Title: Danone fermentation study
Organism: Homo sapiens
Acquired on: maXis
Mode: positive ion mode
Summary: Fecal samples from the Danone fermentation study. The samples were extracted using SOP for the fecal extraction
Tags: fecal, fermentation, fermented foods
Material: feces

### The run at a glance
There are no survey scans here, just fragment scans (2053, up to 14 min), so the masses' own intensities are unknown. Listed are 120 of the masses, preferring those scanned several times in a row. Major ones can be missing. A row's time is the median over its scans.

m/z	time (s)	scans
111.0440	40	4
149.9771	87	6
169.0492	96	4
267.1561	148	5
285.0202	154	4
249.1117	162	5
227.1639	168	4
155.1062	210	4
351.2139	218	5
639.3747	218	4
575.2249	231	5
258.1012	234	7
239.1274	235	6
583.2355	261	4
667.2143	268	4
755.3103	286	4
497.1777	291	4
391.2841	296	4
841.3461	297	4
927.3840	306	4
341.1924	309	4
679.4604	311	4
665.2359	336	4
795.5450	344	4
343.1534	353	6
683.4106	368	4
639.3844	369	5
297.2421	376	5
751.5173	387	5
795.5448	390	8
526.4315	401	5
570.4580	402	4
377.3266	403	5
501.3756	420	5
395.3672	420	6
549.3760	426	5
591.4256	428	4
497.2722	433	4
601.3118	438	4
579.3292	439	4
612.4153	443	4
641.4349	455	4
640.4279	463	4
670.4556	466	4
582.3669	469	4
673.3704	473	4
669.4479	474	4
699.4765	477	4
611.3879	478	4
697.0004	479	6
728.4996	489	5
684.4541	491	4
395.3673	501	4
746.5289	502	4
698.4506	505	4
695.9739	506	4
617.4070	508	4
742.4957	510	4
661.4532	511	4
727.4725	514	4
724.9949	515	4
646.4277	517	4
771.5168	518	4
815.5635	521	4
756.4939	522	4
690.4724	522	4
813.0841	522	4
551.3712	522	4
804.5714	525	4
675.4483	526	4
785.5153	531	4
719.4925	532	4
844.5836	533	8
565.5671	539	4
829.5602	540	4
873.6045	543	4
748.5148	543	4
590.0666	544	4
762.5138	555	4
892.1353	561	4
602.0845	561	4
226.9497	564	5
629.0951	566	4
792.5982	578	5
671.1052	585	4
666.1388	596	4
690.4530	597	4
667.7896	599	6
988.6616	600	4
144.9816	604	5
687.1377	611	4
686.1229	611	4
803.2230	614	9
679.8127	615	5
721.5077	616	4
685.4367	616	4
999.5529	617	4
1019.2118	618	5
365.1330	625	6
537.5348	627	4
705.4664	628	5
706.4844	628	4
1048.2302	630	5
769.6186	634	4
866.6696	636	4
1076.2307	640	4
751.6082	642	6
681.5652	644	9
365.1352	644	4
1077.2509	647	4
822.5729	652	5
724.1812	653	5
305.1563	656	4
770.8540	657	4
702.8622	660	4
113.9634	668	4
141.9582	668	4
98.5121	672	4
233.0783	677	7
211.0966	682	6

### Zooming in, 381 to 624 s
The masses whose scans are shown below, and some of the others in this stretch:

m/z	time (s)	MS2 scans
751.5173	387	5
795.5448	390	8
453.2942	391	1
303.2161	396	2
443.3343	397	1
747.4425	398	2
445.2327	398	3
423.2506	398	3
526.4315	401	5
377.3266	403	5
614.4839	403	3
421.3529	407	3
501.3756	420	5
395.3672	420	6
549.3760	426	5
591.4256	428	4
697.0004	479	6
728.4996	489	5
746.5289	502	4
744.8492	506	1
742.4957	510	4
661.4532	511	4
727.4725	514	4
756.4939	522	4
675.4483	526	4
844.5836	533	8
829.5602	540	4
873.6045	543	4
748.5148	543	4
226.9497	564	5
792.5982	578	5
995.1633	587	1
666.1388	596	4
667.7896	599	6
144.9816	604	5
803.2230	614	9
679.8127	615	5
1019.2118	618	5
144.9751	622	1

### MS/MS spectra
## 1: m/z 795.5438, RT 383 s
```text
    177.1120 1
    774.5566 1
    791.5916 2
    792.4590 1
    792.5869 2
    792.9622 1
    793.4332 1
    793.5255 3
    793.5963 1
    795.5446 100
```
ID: Ion formula probably C39H80NaO14+. Another ion of the same compound would help confirm this.

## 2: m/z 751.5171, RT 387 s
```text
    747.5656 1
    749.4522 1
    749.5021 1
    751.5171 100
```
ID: Ion formula probably C37H76NaO13+. Another ion of the same compound would help confirm this.

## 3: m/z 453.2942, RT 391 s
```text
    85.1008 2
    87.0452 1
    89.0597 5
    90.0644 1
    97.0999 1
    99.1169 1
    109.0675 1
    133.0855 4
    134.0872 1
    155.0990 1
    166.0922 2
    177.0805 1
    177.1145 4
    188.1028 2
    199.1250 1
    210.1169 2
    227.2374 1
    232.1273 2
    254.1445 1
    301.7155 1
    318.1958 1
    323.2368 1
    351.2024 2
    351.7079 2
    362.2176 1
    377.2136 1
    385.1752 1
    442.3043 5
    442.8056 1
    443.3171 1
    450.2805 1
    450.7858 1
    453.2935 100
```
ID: By mass alone: 99.1169 C7H15+, 89.0597 C4H9O2+, 85.1008 C6H13+. Formula: undetermined. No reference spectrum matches.

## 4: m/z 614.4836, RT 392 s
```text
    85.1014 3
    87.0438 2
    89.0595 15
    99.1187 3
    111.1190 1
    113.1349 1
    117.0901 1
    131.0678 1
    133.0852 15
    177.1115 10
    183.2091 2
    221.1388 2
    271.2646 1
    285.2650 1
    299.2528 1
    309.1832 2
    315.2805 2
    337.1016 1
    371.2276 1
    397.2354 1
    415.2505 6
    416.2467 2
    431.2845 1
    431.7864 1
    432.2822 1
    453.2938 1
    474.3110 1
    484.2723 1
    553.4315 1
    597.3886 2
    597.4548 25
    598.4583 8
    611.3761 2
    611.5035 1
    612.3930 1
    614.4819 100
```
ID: Tentatively CCCCCCCCCCCCCOCCOCCOCCOCCOCCOCCOCCOCCOCCO or a related isomer (C31H64O10, [M+NH4]+). (p = 0.51).
Candidates for C31H64O10 [M+NH4]+, with the chance of each:
  CCCCCCCCCCCCCOCCOCCOCCOCCOCCOCCOCCOCCOCCO (0.37)
  CC(C)CCCCCCCCCCOCCOCCOCCOCCOCCOCCOCCOCCOCCO (0.06)
  CCCCCCCCCCC(C)COCCOCCOCCOCCOCCOCCOCCOCCOCCO (0.04)
  not listed (0.53)
Peak formulas, by exact mass:
  614.4819 precursor
  597.4548 C31H65O10+ loss of NH3
  553.4315 C29H61O9+ loss of C2H7NO
  416.2467 C17H38NO10+
  371.2276 C16H35O9+
  221.1388 C10H21O5+
  177.1115 C8H17O4+
  133.0852 C6H13O3+
  117.0901 C6H13O2+
  89.0595 C4H9O2+
  87.0438 C4H7O2+
  85.1014 C6H13+

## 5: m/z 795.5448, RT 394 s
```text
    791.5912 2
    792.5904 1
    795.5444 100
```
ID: Ion formula probably C39H80NaO14+. Another ion of the same compound would help confirm this.

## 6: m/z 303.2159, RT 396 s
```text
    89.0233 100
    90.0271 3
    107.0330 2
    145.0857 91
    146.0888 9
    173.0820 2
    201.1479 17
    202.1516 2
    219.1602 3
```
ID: [M+H]+ of C16H30O5, probably dibutyl 2-butoxybutanedioate, CCCCOC(=O)CC(OCCCC)C(=O)OCCCC. (p = 0.72).
Candidates for C16H30O5 [M+H]+, with the chance of each:
  dibutyl 2-butoxybutanedioate, CCCCOC(=O)CC(OCCCC)C(=O)OCCCC (0.72)
  bis(2-methylpropyl) 2-(2-methylpropoxy)butanedioate, CC(C)COC(=O)CC(OCC(C)C)C(=O)OCC(C)C (0.03)
  not listed (0.25)
Peak formulas, by exact mass:
  201.1479 C11H21O3+
  145.0857 C7H13O3+
  89.0233 C3H5O3+

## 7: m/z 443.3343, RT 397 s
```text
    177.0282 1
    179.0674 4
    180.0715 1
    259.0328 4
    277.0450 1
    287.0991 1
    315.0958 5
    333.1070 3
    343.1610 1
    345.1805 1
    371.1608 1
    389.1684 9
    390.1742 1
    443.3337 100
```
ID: Ion formula probably C23H48NaO6+. Another ion of the same compound would help confirm this.

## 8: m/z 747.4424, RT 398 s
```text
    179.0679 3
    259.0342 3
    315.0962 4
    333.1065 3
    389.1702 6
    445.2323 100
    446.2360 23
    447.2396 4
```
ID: Ranked ion formulas (unconfirmed): C40H63N2O11+, score 0.09. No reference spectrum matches.

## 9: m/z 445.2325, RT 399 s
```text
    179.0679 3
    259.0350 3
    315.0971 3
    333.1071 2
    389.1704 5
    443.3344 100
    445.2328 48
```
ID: Ion formula probably C20H39NaO7P+. Some main peaks are unassigned, so the spectrum may be mixed.

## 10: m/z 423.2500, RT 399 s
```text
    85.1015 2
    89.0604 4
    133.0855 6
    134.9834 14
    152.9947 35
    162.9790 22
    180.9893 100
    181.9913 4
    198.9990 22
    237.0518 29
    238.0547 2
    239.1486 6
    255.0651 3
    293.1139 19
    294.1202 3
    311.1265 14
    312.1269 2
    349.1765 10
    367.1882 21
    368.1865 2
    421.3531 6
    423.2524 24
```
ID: [M+H]+ of C20H39O7P, probably dibutyl 2-dibutoxyphosphorylbutanedioate, CCCCOC(=O)CC(C(=O)OCCCC)P(=O)(OCCCC)OCCCC. (p = 0.76).
Candidates for C20H39O7P [M+H]+, with the chance of each:
  dibutyl 2-dibutoxyphosphorylbutanedioate, CCCCOC(=O)CC(C(=O)OCCCC)P(=O)(OCCCC)OCCCC (0.76)
  not listed (0.24)
Peak formulas, by exact mass:
  423.2524 precursor
  367.1882 C16H32O7P+ loss of C4H8
  349.1765 C16H30O6P+ loss of C4H10O
  311.1265 C12H24O7P+
  293.1139 C12H22O6P+
  237.0518 C8H14O6P+
  198.9990 C4H8O7P+
  180.9893 C4H6O6P+
  162.9790 C4H4O5P+
  152.9947 C3H6O5P+
  134.9834 C3H4O4P+
  133.0855 C6H13O3+
  89.0604 C4H9O2+

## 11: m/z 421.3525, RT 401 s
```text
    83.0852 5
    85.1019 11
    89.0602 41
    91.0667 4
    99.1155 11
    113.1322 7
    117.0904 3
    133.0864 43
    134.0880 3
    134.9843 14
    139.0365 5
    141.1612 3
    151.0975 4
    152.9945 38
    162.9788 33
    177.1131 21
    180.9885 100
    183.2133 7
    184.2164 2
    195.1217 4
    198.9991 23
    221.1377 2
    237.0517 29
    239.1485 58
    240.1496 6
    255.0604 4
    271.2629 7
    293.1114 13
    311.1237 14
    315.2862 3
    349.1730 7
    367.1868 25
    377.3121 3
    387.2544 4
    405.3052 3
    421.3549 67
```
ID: By mass alone: 133.0864 C6H13O3+, 113.1322 C8H17+, 89.0602 C4H9O2+, 85.1019 C6H13+, 83.0852 C6H11+. Formula: undetermined. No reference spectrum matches.

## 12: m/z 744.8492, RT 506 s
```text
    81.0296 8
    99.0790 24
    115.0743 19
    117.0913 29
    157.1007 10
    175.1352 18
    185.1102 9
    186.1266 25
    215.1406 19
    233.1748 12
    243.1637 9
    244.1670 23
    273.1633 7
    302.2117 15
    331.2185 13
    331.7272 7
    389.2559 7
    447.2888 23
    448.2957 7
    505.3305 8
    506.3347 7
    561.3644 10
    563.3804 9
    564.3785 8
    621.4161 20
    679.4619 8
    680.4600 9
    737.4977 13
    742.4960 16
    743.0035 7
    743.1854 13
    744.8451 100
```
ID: By mass alone: 157.1007 C12H13+, 117.0913 C6H13O2+. Formula: undetermined. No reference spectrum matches.

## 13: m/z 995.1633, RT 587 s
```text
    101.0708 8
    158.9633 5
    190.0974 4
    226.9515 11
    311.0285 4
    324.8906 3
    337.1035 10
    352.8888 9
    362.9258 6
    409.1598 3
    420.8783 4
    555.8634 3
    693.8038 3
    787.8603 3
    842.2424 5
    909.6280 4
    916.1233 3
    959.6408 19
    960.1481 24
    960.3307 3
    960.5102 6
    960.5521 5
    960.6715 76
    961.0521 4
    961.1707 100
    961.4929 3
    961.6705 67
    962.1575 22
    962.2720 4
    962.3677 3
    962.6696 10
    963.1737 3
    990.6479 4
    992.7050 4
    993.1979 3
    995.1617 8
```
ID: Losses from the precursor: H2S to 961.1707. By mass alone: 101.0708 C4H9N2O+. Formula: undetermined. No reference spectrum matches.

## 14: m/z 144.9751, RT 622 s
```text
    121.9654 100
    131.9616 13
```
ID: Likely inorganic or metal-containing ion. This scan alone may not settle the call. (p = 0.69)

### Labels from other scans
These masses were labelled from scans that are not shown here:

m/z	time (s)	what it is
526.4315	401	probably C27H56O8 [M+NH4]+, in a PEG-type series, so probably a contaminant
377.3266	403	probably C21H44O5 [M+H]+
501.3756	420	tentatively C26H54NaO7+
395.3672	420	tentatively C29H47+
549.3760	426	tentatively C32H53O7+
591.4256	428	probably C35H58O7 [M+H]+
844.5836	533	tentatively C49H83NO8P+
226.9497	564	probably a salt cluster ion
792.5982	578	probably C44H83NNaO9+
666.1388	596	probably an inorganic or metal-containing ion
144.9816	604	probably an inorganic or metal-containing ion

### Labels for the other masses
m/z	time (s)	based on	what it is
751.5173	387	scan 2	tentatively C37H76NaO13+
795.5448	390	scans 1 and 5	tentatively C39H80NaO14+
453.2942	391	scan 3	unassigned
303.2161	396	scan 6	likely dibutyl 2-butoxybutanedioate, C16H30O5 [M+H]+, usually a lab contaminant
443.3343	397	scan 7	tentatively C23H48NaO6+
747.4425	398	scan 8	unassigned
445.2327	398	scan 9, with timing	probably [M+Na]+ of the molecule that gives 423.2506 (likely dibutyl 2-dibutoxyphosphorylbutanedioate), usually a lab contaminant
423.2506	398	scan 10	likely dibutyl 2-dibutoxyphosphorylbutanedioate, C20H39O7P [M+H]+, usually a lab contaminant
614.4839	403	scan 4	tentatively CCCCCCCCCCCCCOCCOCCOCCOCCOCCOCCOCCOCCOCCO or an isomer, C31H64O10 [M+NH4]+, usually a lab contaminant
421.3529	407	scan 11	unassigned
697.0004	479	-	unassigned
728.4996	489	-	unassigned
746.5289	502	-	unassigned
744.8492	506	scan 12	unassigned
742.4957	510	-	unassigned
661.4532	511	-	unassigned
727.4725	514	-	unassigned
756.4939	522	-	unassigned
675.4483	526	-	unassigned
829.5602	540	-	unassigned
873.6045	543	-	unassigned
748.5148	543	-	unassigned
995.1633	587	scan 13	unassigned
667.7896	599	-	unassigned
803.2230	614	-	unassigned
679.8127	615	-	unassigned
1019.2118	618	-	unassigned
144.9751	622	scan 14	probably an inorganic or metal-containing ion

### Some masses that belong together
- At 398 s, 2 masses probably come from one molecule, likely dibutyl 2-dibutoxyphosphorylbutanedioate (C20H39O7P), usually a lab contaminant: 423.2506 [M+H]+ and 445.2327 [M+Na]+.